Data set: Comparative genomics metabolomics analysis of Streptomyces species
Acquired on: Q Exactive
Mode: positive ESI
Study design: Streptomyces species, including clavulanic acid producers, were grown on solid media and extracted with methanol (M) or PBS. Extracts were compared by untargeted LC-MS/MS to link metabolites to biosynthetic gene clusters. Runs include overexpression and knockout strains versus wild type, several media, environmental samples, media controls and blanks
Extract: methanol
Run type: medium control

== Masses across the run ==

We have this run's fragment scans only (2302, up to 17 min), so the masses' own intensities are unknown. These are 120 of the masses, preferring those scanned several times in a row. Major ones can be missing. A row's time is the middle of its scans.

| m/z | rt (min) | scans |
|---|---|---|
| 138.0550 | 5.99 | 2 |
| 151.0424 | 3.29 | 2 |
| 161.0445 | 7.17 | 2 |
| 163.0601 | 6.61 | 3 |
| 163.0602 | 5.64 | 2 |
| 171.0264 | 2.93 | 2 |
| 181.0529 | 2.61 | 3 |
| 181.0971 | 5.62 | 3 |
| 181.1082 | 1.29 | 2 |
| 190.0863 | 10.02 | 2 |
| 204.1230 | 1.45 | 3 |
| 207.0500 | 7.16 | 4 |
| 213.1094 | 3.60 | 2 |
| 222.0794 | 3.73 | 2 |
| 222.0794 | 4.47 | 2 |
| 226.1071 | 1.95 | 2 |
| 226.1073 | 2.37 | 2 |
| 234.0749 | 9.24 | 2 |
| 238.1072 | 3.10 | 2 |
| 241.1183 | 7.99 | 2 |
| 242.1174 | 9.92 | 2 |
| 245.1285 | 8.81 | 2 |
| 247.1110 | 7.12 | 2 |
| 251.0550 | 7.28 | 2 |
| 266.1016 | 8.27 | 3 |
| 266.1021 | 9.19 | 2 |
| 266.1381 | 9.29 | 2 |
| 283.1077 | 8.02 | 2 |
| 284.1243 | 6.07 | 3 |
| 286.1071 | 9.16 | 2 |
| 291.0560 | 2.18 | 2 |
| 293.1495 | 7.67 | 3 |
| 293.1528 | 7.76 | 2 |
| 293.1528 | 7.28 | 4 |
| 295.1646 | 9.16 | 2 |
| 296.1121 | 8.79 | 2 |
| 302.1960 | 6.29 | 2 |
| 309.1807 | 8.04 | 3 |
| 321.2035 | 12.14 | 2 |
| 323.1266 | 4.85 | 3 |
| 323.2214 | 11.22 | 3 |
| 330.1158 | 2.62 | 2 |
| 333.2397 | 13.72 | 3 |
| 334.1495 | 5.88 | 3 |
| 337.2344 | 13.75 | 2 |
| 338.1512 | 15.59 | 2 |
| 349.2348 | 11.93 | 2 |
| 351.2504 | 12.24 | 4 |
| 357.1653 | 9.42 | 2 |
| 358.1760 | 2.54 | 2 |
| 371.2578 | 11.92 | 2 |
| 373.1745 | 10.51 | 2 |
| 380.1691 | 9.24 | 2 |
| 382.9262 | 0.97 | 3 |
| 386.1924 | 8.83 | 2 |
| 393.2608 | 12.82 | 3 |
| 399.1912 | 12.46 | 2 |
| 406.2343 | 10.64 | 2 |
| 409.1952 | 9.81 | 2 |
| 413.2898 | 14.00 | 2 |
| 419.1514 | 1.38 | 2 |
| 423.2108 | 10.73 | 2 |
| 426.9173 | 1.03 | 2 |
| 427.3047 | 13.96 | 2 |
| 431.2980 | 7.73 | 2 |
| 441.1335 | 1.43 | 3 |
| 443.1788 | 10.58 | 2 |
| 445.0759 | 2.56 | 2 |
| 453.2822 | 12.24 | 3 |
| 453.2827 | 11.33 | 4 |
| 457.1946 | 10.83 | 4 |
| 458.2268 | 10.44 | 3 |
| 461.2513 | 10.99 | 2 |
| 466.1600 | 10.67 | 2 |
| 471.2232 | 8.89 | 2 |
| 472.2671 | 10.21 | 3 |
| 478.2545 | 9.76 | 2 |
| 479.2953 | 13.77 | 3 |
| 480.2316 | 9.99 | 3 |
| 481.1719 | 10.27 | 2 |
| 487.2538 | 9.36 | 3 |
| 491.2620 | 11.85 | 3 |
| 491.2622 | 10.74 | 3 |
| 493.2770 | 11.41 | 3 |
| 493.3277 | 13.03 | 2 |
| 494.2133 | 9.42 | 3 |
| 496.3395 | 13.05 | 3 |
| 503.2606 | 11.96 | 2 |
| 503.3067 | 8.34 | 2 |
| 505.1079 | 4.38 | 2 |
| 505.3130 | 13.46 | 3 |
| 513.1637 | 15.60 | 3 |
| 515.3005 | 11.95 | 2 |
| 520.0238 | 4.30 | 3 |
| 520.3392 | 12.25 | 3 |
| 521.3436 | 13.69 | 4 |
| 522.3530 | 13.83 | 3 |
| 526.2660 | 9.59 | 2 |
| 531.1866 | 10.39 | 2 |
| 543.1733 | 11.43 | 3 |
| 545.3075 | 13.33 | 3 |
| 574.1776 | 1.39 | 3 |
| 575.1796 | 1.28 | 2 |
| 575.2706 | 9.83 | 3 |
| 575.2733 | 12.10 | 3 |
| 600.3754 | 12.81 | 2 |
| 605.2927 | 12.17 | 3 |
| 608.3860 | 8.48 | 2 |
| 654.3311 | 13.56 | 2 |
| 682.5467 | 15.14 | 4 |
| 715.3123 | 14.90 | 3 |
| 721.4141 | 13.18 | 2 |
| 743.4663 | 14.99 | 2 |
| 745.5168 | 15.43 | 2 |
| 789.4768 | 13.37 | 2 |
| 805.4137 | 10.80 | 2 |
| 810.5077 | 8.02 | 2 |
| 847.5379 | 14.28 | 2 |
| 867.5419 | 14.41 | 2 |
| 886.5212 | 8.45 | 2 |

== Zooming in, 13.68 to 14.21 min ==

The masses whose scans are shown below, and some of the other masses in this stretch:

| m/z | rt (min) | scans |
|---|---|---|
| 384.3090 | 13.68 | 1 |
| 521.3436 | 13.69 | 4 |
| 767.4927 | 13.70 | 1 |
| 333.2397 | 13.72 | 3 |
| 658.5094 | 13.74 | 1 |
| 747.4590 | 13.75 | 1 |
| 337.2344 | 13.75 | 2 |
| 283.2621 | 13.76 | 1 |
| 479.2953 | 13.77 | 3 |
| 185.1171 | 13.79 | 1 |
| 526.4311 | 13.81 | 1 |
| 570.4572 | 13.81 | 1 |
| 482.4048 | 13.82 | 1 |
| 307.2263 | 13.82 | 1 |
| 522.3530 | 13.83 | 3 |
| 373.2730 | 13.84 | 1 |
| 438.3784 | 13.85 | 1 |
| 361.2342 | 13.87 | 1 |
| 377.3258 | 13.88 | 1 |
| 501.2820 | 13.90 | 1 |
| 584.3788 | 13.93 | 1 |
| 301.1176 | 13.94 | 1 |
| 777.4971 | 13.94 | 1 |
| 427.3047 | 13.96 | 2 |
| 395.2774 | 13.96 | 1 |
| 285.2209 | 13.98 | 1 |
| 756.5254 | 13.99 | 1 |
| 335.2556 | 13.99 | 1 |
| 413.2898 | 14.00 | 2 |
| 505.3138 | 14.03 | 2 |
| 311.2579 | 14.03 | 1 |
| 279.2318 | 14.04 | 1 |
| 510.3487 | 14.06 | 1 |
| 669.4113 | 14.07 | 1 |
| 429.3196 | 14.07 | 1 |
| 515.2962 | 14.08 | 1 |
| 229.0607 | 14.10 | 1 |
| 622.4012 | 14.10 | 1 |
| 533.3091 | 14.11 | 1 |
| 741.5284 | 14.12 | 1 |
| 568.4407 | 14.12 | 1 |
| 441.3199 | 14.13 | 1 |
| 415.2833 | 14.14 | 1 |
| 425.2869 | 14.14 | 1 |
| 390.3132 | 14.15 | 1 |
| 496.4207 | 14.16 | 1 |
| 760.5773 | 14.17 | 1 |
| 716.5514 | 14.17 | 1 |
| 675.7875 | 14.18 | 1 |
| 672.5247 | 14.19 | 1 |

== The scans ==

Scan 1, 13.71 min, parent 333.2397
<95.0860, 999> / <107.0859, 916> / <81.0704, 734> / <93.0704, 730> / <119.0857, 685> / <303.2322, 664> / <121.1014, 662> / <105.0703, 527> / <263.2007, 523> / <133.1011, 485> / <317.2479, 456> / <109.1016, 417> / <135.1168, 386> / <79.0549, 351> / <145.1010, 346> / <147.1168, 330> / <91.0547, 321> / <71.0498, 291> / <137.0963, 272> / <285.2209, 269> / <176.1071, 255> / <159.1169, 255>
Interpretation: Best ion formula, uncertain: C19H34NaO3+. This ion alone may not settle the call.

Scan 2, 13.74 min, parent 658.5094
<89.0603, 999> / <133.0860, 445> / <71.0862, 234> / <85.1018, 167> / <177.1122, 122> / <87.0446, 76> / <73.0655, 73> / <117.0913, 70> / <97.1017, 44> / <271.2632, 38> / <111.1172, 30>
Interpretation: [M+NH4]+ of C33H68O11; a weak lead is C13-Alcohol-10-ethoxylate, CCCCCCCCCCCCCOCCOCCOCCOCCOCCOCCOCCOCCOCCOCCO or something close to it.
Structure candidates for C33H68O11 [M+NH4]+, most likely first:
0.38 C13-Alcohol-10-ethoxylate, CCCCCCCCCCCCCOCCOCCOCCOCCOCCOCCOCCOCCOCCOCCO
0.04 CC(C)CCCCCCCCCCOCCOCCOCCOCCOCCOCCOCCOCCOCCOCCO
0.58 other

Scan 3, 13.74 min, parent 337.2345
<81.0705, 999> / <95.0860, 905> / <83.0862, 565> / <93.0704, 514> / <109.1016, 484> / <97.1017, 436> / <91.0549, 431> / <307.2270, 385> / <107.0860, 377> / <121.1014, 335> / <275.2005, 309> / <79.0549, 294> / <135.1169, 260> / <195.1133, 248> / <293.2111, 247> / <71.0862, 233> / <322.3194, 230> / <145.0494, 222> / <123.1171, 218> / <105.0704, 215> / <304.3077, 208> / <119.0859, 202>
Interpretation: Small ions: 109.1016 C8H13+, 95.0860 C7H11+, 93.0704 C7H9+, 83.0862 C6H11+, 81.0705 C6H9+.

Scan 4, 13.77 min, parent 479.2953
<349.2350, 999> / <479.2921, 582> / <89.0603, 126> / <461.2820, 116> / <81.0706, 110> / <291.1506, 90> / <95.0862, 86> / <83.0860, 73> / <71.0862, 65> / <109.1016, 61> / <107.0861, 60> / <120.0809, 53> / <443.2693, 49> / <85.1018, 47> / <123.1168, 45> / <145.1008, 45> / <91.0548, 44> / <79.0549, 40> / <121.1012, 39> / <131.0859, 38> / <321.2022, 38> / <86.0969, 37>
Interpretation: Small ions: 120.0809 C8H10N+, 109.1016 C8H13+, 107.0861 C8H11+, 89.0603 C4H9O2+, 83.0860 C6H11+. Ranked ion formulas (unconfirmed): C22H43N2O9+ 0.22.

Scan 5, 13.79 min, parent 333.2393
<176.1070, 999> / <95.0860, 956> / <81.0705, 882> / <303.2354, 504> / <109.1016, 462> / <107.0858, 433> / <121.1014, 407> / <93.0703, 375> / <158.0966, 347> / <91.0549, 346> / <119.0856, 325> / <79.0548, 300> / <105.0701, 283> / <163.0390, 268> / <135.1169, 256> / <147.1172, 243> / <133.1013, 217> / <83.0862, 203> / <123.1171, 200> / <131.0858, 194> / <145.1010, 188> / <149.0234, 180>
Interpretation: Best ion formula, uncertain: C19H34NaO3+. This ion alone may not settle the call.

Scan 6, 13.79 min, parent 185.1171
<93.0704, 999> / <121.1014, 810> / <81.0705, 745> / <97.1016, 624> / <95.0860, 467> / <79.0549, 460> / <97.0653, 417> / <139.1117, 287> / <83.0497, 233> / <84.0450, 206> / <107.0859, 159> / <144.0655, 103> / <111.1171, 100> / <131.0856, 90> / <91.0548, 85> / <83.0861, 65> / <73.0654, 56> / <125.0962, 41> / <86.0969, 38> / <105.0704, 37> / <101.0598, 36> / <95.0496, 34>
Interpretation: Mass differences fit CH2O2 to 139.1117, CH2O2 + H2O to 121.1014. Assigned product ions: 121.1014 C9H13+, 93.0704 C7H9+, 81.0705 C6H9+. Ion C10H17O3+, likely [M+H]+ of C10H16O3; structure open.

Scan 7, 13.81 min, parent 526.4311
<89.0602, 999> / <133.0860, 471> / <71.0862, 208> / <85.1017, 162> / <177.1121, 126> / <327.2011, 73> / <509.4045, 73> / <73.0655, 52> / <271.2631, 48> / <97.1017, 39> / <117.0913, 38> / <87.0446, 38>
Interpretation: Assigned ions: 509.4045 C27H57O8+, 327.2011 C14H31O8+, 85.1017 C6H13+, 71.0862 C5H11+. Ion C27H60NO8+, likely [M+NH4]+ of C27H56O8; structure open. Likely class: Organooxygen compounds.
Structure candidates for C27H56O8 [M+NH4]+, most likely first:
0.19 CCCCCCCCCCCCCOCCOCCOCCOCCOCCOCCOCCO
0.10 CCCCCCCCCCCC(C)OCCOCCOCCOCCOCCOCCOCCO (in silico)
0.71 other

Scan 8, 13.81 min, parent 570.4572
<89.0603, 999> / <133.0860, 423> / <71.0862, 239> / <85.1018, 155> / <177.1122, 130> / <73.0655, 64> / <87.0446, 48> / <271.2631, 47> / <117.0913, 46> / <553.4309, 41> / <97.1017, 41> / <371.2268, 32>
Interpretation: [M+NH4]+ of C29H60O9; a weak lead is CCCCCCCCCCCCCOCCOCCOCCOCCOCCOCCOCCOCCO or something close to it. Likely class: Organooxygen compounds.
Structure candidates for C29H60O9 [M+NH4]+, most likely first:
0.41 CCCCCCCCCCCCCOCCOCCOCCOCCOCCOCCOCCOCCO
0.10 CC(C)CCCCCCCCCCOCCOCCOCCOCCOCCOCCOCCOCCO
0.49 other

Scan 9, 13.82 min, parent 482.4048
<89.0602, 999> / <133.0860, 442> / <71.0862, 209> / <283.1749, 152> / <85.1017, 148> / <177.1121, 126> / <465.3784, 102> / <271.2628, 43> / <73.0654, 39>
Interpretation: Mass differences fit NH3 to 465.3784. Ion C25H56NO7+, likely [M+NH4]+ of C25H52O7; structure open. Likely class: Organooxygen compounds.
Structure candidates for C25H52O7 [M+NH4]+, most likely first:
0.28 CCCCCCCCCCCCCOCCOCCOCCOCCOCCOCCO
0.06 CCCCCCCCCCCC(C)OCCOCCOCCOCCOCCOCCO (in silico)
0.66 other

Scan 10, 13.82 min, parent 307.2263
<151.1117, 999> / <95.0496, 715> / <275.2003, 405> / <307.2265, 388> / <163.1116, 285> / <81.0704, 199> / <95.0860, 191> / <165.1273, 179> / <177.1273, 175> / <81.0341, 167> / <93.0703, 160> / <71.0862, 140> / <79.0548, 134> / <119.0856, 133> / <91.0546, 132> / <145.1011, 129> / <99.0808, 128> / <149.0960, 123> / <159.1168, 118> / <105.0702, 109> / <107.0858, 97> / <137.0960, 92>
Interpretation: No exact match. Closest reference: FA 18:3;O2 ([M+H-H2O]+ 293.2111), shifted by +14.0157 (+CH2). Ion formula C19H31O3+. Most simply one more CH2 (methylated form or homolog), position undetermined. The formula is firmer than the structure.

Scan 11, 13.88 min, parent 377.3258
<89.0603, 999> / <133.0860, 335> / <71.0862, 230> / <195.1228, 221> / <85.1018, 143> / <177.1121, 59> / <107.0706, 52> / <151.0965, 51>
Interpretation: [M+H]+ of C21H44O5; a weak lead is 2-[2-[2-(2-tridecoxyethoxy)ethoxy]ethoxy]ethanol, CCCCCCCCCCCCCOCCOCCOCCOCCO or something close to it. Likely class: Organooxygen compounds.

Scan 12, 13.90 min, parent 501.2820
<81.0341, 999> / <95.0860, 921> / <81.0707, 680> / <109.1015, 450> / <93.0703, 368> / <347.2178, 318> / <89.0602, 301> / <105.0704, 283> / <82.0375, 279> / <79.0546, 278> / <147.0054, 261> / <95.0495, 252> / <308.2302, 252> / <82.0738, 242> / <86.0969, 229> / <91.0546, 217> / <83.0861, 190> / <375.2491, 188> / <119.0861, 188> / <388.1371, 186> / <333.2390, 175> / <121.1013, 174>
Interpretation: Small ions: 109.1015 C8H13+, 95.0860 C7H11+, 93.0703 C7H9+, 89.0602 C4H9O2+, 81.0341 C5H5O+.

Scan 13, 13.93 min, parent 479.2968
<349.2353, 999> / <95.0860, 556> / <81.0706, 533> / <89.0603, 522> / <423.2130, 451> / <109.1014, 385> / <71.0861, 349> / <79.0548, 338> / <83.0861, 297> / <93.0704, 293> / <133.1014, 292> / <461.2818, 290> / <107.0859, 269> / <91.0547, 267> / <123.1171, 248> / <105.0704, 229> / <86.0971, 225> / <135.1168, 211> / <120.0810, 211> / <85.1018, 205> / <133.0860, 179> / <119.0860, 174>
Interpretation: Small ions: 109.1014 C8H13+, 95.0860 C7H11+, 89.0603 C4H9O2+, 79.0548 C6H7+, 71.0861 C5H11+.

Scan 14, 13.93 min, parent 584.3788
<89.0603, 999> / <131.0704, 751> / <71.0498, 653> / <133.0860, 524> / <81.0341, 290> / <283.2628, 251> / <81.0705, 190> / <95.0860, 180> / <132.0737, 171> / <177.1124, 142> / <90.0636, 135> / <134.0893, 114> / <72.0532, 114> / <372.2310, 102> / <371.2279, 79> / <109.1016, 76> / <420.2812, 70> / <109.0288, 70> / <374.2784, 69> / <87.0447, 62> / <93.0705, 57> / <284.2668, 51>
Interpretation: Small ions: 133.0860 C6H13O3+, 131.0704 C6H11O3+, 89.0603 C4H9O2+, 81.0705 C6H9+, 81.0341 C5H5O+.

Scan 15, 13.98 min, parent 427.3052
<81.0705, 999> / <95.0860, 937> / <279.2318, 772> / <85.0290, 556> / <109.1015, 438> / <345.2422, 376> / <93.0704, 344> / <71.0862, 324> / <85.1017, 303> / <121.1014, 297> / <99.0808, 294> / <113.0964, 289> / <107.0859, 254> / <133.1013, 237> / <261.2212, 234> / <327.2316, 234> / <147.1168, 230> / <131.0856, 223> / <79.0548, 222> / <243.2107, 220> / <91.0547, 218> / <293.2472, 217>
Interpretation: Best ion formula, uncertain: C24H43O6+. The call may need more than this one scan.

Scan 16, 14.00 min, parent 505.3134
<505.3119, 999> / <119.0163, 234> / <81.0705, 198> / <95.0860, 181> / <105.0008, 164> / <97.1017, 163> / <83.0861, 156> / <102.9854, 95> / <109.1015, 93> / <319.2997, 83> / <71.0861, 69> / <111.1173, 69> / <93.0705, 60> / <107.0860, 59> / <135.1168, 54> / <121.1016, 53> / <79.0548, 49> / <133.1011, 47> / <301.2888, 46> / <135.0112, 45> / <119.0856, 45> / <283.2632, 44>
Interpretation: Small ions: 109.1015 C8H13+, 97.1017 C7H13+, 95.0860 C7H11+, 83.0861 C6H11+, 81.0705 C6H9+. Ranked ion formulas (unconfirmed): C33H45O2S+ 0.13.

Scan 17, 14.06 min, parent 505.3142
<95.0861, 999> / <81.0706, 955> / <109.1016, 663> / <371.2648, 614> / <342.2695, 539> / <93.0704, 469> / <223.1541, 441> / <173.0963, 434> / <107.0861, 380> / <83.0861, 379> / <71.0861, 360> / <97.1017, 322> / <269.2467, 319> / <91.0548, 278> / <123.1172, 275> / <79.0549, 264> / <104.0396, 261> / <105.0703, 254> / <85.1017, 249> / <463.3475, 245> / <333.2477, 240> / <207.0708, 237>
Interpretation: Small ions: 109.1016 C8H13+, 107.0861 C8H11+, 95.0861 C7H11+, 93.0704 C7H9+, 83.0861 C6H11+.

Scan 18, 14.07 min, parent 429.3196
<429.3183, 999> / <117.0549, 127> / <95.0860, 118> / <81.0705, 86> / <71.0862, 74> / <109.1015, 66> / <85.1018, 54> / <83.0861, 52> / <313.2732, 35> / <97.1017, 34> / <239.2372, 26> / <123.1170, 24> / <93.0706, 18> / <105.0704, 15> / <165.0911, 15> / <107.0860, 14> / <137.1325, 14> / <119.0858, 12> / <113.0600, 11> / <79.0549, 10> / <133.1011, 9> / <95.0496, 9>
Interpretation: Small ions: 117.0549 C5H9O3+, 109.1015 C8H13+, 95.0860 C7H11+, 85.1018 C6H13+, 83.0861 C6H11+.

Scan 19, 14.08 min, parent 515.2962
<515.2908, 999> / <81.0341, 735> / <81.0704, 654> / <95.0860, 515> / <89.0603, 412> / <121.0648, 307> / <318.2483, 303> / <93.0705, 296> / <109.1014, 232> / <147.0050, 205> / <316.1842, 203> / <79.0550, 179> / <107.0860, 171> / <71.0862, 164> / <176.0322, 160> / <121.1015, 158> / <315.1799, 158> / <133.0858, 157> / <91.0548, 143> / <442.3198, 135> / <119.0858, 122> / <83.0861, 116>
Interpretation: Small ions: 121.0648 C8H9O+, 95.0860 C7H11+, 93.0705 C7H9+, 89.0603 C4H9O2+, 81.0704 C6H9+.

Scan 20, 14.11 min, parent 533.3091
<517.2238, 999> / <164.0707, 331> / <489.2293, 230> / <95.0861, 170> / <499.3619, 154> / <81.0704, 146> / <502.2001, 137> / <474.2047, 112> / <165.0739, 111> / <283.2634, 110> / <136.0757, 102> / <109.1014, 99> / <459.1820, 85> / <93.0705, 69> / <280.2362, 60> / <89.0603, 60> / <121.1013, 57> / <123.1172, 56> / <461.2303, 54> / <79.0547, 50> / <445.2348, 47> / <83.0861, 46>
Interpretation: Small ions: 136.0757 C8H10NO+, 109.1014 C8H13+, 95.0861 C7H11+, 93.0705 C7H9+, 81.0704 C6H9+.

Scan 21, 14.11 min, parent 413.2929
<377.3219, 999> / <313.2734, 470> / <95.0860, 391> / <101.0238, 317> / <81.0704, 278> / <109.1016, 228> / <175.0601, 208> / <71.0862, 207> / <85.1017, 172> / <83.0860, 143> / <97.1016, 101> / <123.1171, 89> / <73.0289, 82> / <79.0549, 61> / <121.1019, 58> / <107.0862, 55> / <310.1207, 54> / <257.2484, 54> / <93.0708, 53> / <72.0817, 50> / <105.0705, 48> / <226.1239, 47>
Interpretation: Small ions: 109.1016 C8H13+, 101.0238 C4H5O3+, 95.0860 C7H11+, 81.0704 C6H9+, 71.0862 C5H11+.

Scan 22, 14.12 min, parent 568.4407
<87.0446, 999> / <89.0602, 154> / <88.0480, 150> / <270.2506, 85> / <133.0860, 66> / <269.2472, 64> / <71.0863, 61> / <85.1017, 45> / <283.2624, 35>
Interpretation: Peaks explained: 89.0602 C4H9O2+, 87.0446 C4H7O2+. [M+NH4]+ of C29H58O9; a weak lead is CCCCCCCCCCCCCOCCOCCOCCOCCOCCOCCOCCOC(C)=O or something close to it.

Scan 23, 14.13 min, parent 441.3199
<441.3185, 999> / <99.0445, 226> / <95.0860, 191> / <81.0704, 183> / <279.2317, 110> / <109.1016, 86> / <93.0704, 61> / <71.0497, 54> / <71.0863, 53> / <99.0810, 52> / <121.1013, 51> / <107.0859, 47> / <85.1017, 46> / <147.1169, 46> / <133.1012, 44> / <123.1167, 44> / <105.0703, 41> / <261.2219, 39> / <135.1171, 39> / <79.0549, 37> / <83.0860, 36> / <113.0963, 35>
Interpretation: Small ions: 109.1016 C8H13+, 99.0445 C5H7O2+, 95.0860 C7H11+, 93.0704 C7H9+, 81.0704 C6H9+. Ranked ion formulas (unconfirmed): C25H45O6+ 0.43.

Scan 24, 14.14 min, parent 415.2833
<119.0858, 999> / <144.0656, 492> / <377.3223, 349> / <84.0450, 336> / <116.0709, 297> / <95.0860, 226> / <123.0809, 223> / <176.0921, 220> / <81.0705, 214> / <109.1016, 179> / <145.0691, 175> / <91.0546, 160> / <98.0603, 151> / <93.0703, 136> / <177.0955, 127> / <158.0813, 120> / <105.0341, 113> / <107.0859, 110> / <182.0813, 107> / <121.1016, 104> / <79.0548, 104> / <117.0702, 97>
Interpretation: Small ions: 144.0656 C6H10NO3+, 119.0858 C9H11+, 116.0709 C5H10NO2+, 95.0860 C7H11+, 84.0450 C4H6NO+.

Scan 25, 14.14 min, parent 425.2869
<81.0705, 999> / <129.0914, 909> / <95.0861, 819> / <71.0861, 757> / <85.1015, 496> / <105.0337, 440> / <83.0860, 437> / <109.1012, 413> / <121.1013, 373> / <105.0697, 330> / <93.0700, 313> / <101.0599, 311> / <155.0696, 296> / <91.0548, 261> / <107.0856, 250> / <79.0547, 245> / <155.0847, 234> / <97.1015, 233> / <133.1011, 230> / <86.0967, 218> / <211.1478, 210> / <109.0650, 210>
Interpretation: Small ions: 129.0914 C7H13O2+, 95.0861 C7H11+, 85.1015 C6H13+, 81.0705 C6H9+, 71.0861 C5H11+.

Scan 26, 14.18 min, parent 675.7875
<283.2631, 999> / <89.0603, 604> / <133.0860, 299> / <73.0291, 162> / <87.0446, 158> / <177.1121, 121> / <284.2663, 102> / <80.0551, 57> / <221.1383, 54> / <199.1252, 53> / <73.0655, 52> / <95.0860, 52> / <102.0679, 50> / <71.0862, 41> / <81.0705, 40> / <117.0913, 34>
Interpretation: Small ions: 133.0860 C6H13O3+, 95.0860 C7H11+, 89.0603 C4H9O2+, 87.0446 C4H7O2+.

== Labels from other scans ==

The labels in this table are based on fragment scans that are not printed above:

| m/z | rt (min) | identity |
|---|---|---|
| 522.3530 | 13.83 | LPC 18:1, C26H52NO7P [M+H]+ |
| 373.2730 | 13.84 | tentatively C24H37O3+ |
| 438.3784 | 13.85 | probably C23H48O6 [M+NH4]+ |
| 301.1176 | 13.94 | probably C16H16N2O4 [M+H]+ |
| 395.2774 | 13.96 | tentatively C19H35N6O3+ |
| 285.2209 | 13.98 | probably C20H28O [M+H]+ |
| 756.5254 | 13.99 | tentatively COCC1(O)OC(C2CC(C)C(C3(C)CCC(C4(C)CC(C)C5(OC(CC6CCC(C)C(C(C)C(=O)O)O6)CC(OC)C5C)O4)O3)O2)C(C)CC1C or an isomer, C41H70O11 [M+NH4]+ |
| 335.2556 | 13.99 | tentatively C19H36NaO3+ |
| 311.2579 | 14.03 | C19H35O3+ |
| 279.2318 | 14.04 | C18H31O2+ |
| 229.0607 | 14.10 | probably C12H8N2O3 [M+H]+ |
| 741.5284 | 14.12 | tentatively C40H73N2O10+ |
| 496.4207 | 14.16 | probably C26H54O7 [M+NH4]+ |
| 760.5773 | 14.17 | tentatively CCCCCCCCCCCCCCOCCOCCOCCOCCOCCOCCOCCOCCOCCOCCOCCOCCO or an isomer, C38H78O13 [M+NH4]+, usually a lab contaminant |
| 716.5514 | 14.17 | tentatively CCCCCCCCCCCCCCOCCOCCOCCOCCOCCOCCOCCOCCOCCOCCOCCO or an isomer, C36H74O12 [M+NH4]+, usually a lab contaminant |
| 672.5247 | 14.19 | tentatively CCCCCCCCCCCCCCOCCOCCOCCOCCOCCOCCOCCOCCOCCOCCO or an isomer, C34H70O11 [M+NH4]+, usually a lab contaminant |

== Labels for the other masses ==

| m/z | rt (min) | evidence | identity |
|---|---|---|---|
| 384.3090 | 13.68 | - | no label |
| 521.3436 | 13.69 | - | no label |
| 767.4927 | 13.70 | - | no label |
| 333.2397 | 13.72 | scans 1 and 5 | tentatively C19H34NaO3+ |
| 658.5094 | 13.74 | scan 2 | tentatively C13-Alcohol-10-ethoxylate or an isomer, C33H68O11 [M+NH4]+, usually a lab contaminant |
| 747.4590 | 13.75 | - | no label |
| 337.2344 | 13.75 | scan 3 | no label |
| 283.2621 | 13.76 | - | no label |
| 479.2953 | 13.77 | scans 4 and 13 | no label |
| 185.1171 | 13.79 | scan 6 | probably C10H16O3 [M+H]+ |
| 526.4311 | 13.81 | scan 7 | probably C27H56O8 [M+NH4]+ |
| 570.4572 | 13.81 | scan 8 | tentatively CCCCCCCCCCCCCOCCOCCOCCOCCOCCOCCOCCOCCO or an isomer, C29H60O9 [M+NH4]+, usually a lab contaminant |
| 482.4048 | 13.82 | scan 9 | probably C25H52O7 [M+NH4]+ |
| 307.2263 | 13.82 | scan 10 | C19H31O3+ |
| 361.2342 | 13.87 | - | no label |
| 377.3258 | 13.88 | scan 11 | tentatively 2-[2-[2-(2-tridecoxyethoxy)ethoxy]ethoxy]ethanol or an isomer, C21H44O5 [M+H]+, usually a lab contaminant |
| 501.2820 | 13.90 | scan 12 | no label |
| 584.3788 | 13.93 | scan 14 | no label |
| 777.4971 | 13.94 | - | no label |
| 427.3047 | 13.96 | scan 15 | tentatively C24H43O6+ |
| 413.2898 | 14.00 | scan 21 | no label |
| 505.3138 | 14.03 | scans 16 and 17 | no label |
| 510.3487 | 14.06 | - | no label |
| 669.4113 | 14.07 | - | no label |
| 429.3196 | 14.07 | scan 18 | no label |
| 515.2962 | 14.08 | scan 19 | no label |
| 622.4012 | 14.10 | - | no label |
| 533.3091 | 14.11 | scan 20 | no label |
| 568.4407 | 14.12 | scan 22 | tentatively CCCCCCCCCCCCCOCCOCCOCCOCCOCCOCCOCCOC(C)=O or an isomer, C29H58O9 [M+NH4]+, usually a lab contaminant |
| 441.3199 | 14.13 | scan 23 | no label |
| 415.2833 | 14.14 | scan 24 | no label |
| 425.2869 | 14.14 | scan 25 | no label |
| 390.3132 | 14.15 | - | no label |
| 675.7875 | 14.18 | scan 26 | no label |